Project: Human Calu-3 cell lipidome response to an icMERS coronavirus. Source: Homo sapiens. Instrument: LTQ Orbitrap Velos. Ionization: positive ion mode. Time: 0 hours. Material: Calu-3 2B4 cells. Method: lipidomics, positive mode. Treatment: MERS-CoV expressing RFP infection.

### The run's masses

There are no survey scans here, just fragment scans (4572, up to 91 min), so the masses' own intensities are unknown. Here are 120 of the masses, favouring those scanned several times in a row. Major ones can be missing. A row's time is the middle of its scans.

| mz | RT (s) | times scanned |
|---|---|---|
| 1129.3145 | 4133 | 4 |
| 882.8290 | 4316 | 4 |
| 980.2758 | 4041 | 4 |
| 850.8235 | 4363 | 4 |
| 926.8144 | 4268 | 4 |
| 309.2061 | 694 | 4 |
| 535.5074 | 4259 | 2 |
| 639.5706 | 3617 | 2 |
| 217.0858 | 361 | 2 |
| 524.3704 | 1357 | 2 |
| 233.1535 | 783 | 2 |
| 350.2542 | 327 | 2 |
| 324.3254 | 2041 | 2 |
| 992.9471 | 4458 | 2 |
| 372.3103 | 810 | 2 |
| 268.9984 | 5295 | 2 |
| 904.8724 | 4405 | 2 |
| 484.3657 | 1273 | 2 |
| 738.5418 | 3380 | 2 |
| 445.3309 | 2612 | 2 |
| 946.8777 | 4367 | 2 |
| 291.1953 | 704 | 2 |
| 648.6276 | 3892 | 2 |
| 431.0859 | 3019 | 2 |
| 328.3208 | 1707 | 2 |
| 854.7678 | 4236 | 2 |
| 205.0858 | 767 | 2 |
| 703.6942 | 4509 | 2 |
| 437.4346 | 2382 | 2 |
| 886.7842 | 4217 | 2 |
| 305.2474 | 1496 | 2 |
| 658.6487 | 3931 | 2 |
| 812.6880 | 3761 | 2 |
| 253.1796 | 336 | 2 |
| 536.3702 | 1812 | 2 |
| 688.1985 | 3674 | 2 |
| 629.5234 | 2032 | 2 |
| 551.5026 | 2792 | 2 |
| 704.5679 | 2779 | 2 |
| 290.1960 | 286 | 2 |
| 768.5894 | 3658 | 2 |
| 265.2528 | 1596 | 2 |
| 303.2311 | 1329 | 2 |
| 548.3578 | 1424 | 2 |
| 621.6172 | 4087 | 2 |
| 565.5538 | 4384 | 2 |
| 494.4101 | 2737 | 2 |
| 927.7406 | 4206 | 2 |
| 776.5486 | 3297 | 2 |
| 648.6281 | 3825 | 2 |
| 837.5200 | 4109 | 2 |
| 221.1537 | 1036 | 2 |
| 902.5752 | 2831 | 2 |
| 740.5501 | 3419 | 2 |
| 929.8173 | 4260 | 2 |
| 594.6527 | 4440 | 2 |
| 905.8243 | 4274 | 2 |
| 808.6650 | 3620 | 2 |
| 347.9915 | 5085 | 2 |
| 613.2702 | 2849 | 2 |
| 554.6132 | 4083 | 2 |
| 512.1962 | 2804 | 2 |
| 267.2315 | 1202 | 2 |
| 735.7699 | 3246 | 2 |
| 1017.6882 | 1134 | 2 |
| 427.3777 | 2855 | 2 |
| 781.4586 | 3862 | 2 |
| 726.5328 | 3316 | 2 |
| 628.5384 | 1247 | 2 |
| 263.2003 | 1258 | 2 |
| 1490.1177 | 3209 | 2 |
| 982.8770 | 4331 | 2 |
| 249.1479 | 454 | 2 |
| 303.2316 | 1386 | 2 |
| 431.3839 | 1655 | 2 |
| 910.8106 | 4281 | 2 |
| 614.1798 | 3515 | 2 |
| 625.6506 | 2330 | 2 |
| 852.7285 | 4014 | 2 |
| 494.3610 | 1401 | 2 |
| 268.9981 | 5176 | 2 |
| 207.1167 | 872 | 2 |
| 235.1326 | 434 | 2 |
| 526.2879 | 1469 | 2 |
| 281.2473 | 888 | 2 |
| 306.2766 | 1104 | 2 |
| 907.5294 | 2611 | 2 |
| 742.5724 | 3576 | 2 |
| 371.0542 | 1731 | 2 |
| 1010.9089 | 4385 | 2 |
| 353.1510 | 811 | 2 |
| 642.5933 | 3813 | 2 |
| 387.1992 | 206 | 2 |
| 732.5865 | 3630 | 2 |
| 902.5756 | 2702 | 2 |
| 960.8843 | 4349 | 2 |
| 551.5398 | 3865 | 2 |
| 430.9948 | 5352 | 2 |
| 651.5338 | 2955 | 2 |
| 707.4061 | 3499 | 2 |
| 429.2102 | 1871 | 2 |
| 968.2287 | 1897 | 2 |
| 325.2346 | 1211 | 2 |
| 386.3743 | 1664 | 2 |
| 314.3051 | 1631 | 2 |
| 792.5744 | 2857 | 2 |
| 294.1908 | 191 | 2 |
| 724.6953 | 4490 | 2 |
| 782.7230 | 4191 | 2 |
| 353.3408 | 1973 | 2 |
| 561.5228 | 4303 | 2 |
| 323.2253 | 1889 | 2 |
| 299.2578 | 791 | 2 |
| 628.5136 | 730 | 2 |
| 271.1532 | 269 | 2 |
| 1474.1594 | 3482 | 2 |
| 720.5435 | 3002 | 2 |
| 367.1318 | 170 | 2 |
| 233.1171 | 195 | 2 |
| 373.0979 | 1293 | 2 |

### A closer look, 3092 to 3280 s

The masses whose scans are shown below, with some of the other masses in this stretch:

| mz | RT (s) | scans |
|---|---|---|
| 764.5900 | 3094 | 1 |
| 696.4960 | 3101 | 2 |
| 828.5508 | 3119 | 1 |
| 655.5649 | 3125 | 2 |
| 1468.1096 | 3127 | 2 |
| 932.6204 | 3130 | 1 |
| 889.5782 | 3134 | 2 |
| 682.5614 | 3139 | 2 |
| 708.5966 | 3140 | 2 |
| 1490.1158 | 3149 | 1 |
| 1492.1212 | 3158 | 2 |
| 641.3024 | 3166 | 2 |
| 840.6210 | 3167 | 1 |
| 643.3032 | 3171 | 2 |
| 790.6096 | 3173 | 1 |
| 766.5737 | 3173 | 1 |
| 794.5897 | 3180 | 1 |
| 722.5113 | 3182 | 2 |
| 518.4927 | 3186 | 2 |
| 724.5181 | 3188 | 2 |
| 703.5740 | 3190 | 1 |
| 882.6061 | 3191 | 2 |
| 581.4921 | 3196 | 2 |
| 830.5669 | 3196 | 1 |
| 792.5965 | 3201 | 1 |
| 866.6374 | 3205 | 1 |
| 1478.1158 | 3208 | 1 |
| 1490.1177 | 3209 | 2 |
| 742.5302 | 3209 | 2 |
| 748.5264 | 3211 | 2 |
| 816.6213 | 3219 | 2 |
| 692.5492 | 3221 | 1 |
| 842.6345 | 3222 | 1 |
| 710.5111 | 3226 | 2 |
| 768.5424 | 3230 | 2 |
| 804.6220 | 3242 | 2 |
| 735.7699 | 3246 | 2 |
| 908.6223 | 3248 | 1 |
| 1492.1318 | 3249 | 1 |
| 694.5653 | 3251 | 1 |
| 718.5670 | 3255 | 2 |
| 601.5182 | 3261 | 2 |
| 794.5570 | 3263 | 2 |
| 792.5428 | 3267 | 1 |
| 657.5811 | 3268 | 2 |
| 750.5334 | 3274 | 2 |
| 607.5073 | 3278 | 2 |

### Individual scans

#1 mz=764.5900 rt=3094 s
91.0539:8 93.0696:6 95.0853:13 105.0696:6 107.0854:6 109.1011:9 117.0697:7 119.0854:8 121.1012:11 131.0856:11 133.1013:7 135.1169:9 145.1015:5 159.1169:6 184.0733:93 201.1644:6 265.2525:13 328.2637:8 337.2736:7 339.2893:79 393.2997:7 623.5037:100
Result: Fragments with one fitting formula: 159.1169 C12H15+, 145.1015 C11H13+, 135.1169 C10H15+, 133.1013 C10H13+, 131.0856 C10H11+, 121.1012 C9H13+, 119.0854 C9H11+, 117.0697 C9H9+, 109.1011 C8H13+, 107.0854 C8H11+, 105.0696 C8H9+, 95.0853 C7H11+, 93.0696 C7H9+, 91.0539 C7H7+.

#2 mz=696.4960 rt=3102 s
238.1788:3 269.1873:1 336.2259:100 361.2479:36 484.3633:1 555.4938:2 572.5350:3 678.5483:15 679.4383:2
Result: The ion is C39H71NO7P+. A better scan would help confirm this. Much of the strong signal is not assigned to this ion.

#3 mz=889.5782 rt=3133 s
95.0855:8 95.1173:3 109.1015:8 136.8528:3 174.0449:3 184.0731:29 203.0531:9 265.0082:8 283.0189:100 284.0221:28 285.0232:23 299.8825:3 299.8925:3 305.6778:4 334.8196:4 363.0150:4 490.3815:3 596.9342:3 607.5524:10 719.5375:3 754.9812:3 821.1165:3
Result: Tentative composition C47H86O13P+. A better scan would help confirm this.

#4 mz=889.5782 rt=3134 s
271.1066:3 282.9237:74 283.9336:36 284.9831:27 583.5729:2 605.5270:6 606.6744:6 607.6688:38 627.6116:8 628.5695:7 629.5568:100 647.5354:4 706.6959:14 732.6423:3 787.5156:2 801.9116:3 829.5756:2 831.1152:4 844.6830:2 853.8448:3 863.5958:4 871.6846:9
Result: Tentative composition C47H86O13P+. Much of the strong signal is not assigned to this ion.

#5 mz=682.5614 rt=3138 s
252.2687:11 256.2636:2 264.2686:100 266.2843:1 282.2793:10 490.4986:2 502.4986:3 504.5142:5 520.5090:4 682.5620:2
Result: Probably HexCer 34:1;O2, C40H77NO8, as [M+H-H2O]+. Confidence 0.81.
Annotated peaks:
- 682.5620 C40H76NO7+ (precursor)
- 504.5142 C34H66NO+ (loss of C6H10O6)
- 282.2793 C18H36NO+
- 264.2686 C18H34N+
- 252.2687 C17H34N+

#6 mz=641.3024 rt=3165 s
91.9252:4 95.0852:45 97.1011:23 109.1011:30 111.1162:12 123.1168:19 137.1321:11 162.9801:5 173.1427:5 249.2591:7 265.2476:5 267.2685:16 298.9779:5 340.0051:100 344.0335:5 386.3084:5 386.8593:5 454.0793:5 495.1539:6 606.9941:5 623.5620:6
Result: Fragments with one fitting formula: 137.1321 C10H17+, 123.1168 C9H15+, 111.1162 C8H15+, 109.1011 C8H13+, 97.1011 C7H13+, 95.0852 C7H11+.

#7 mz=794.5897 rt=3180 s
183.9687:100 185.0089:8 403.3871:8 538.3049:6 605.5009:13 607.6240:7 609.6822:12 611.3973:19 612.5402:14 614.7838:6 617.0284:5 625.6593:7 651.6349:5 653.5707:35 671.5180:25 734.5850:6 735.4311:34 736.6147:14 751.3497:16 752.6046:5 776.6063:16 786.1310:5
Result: Tentative composition C42H85NO10P+. Much of the strong signal is not assigned to this ion.

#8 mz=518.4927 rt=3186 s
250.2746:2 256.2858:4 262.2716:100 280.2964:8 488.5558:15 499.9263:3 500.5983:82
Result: The ion is C34H64NO2+. A better scan would help confirm this. Much of the strong signal is not assigned to this ion.

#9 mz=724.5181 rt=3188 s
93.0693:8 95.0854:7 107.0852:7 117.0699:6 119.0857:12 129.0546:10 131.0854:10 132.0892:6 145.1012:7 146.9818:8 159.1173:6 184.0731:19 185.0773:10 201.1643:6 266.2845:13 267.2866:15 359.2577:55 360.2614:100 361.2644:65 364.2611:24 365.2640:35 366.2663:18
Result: Tentative composition C41H73NO7P+. What was isolated is the M+2 isotope of that ion. Confidence 0.82.

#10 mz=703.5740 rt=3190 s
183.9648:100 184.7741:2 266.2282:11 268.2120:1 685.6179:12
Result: Tentative composition C39H80N2O6P+. Much of the strong signal is not assigned to this ion.

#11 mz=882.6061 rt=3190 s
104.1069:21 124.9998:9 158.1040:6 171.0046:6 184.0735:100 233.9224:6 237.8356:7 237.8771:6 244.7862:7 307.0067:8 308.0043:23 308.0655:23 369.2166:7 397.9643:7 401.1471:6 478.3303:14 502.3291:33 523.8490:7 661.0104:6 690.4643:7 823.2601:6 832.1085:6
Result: Tentative composition C45H89NO13P+. Another ion of the same compound would help confirm this. Confidence 0.65.
Annotated peaks:
- 502.3291 C26H49NO6P+
- 308.0655 C11H17O8P+•
- 307.0067 C6H12O12P+
- 184.0735 C5H15NO4P+
- 171.0046 C3H8O6P+
- 124.9998 C2H6O4P+

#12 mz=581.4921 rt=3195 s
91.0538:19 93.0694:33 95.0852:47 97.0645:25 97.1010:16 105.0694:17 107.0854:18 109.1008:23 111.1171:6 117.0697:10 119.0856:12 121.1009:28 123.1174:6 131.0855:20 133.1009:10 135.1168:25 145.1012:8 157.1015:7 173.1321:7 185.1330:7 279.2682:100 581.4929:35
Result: Tentative composition C39H65O3+.
Annotated peaks:
- 581.4929 C39H65O3+ (precursor)
- 279.2682 C19H35O+
- 185.1330 C14H17+
- 173.1321 C13H17+
- 157.1015 C12H13+
- 145.1012 C11H13+
- 135.1168 C10H15+
- 133.1009 C10H13+
- 131.0855 C10H11+
- 123.1174 C9H15+
- 121.1009 C9H13+
- 119.0856 C9H11+
- 117.0697 C9H9+
- 111.1171 C8H15+
- 109.1008 C8H13+
- 107.0854 C8H11+
- 105.0694 C8H9+
- 97.1010 C7H13+
- 97.0645 C6H9O+
- 95.0852 C7H11+
- 93.0694 C7H9+
- 91.0538 C7H7+

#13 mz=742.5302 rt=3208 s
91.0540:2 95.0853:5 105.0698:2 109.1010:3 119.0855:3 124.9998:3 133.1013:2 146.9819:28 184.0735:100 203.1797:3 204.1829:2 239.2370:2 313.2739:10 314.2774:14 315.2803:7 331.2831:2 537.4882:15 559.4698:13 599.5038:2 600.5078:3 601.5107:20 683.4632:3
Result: Neutral losses: C2H8NO4P to 601.5107. Fragments with one fitting formula: 95.0853 C7H11+.

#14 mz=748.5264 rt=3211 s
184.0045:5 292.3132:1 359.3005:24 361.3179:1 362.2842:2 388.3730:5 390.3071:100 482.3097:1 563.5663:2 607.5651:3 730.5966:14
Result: Tentative composition C43H75NO7P+. A better scan would help confirm this.

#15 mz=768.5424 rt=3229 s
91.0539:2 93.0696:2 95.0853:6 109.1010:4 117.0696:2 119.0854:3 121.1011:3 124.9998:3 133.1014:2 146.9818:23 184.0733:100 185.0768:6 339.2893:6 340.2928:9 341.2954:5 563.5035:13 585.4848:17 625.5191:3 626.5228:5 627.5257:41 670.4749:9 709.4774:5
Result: Tentative composition C43H77NO8P+. What was isolated is the M+2 isotope of that ion. Confidence 0.62.

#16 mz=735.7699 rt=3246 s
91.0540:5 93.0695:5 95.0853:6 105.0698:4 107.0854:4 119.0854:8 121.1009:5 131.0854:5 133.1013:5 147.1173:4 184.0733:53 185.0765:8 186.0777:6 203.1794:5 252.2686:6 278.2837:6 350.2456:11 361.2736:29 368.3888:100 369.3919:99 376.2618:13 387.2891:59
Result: The ion at 368.3888 would be the monomer if this is a proton-bound dimer. Fragments with one fitting formula: 133.1013 C10H13+, 119.0854 C9H11+, 95.0853 C7H11+, 93.0695 C7H9+, 91.0540 C7H7+.

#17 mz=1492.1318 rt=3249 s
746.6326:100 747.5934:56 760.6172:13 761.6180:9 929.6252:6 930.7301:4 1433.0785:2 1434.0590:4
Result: Tentative composition C82H161N2O16P2+. Another ion of the same compound would help confirm this. Much of the strong signal is not assigned to this ion.

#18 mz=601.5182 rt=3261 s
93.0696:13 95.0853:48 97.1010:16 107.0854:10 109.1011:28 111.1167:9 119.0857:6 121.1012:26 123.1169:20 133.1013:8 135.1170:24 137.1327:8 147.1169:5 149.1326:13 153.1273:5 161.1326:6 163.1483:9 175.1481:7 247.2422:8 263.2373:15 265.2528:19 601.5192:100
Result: C39H69O4+; most likely C39H70O5 as [M+H-H2O]+. No structure assigned. Confidence 0.84.
Annotated peaks:
- 601.5192 C39H69O4+ (precursor)
- 265.2528 C18H33O+
- 263.2373 C18H31O+
- 247.2422 C18H31+
- 175.1481 C13H19+
- 163.1483 C12H19+
- 161.1326 C12H17+
- 153.1273 C10H17O+
- 149.1326 C11H17+
- 147.1169 C11H15+
- 137.1327 C10H17+
- 135.1170 C10H15+
- 133.1013 C10H13+
- 123.1169 C9H15+
- 121.1012 C9H13+
- 119.0857 C9H11+
- 111.1167 C8H15+
- 109.1011 C8H13+
- 107.0854 C8H11+
- 97.1010 C7H13+
- 95.0853 C7H11+
- 93.0696 C7H9+

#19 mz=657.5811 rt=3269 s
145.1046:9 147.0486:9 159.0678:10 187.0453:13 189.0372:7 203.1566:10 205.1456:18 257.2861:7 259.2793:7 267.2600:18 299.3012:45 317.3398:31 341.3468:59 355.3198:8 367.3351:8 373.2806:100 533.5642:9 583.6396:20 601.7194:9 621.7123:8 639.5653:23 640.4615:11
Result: The ion is C43H77O4+. A better scan would help confirm this.

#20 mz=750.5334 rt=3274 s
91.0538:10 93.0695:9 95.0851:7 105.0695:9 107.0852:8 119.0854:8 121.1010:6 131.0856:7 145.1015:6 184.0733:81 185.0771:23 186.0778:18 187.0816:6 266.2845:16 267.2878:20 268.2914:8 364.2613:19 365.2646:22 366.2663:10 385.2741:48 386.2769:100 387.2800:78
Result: Fragments with one fitting formula: 145.1015 C11H13+, 131.0856 C10H11+, 121.1010 C9H13+, 119.0854 C9H11+, 107.0852 C8H11+, 105.0695 C8H9+, 95.0851 C7H11+, 93.0695 C7H9+, 91.0538 C7H7+.

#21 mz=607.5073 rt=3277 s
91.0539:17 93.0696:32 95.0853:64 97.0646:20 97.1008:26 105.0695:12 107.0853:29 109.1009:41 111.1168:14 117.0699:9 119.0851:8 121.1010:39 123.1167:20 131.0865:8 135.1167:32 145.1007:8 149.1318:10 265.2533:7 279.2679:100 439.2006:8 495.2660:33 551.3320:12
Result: Tentative composition C41H67O3+.
Annotated peaks:
- 279.2679 C19H35O+
- 265.2533 C18H33O+
- 149.1318 C11H17+
- 145.1007 C11H13+
- 135.1167 C10H15+
- 123.1167 C9H15+
- 121.1010 C9H13+
- 119.0851 C9H11+
- 117.0699 C9H9+
- 111.1168 C8H15+
- 109.1009 C8H13+
- 107.0853 C8H11+
- 105.0695 C8H9+
- 97.1008 C7H13+
- 97.0646 C6H9O+
- 95.0853 C7H11+
- 93.0696 C7H9+
- 91.0539 C7H7+

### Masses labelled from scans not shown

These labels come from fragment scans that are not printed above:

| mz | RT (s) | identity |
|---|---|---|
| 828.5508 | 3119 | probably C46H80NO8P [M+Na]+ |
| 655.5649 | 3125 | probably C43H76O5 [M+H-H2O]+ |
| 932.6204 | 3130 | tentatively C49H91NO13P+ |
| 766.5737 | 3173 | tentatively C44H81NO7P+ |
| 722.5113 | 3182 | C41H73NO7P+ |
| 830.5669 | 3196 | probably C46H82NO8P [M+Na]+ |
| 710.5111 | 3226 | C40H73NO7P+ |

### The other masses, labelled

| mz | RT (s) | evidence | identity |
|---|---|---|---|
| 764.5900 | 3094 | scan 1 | no label |
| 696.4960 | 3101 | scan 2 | probably C39H71NO7P+ (the spectrum may be mixed) |
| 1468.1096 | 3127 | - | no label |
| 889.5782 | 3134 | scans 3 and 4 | tentatively C47H86O13P+ |
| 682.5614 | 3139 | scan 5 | likely HexCer 34:1;O2, C40H77NO8 [M+H-H2O]+ |
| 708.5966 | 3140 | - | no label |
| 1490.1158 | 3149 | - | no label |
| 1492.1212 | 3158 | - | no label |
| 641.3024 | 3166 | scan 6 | no label |
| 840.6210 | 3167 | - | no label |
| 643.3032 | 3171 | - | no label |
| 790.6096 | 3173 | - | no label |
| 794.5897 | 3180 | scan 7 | tentatively C42H85NO10P+ (the spectrum may be mixed) |
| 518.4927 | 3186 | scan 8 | probably C34H64NO2+ (the spectrum may be mixed) |
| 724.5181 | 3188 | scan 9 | perhaps an isotope peak of C41H73NO7P+ |
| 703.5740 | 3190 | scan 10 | tentatively C39H80N2O6P+ (the spectrum may be mixed) |
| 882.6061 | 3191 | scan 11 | tentatively C45H89NO13P+ |
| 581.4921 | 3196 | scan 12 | tentatively C39H65O3+ |
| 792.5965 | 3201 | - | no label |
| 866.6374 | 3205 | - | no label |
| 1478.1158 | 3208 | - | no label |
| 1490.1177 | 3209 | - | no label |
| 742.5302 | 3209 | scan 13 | no label |
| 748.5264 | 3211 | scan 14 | tentatively C43H75NO7P+ |
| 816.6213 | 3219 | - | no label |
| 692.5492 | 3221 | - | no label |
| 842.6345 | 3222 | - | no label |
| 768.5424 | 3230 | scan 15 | perhaps an isotope peak of C43H77NO8P+ |
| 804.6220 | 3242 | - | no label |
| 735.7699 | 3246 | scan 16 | no label |
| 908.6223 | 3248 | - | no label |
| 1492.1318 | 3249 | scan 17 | tentatively C82H161N2O16P2+ (the spectrum may be mixed) |
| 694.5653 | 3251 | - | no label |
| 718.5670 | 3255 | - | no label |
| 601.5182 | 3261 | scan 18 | probably C39H70O5 [M+H-H2O]+ |
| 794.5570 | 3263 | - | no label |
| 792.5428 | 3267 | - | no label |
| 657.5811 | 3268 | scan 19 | probably C43H77O4+ |
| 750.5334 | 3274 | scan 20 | no label |
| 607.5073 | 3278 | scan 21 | tentatively C41H67O3+ |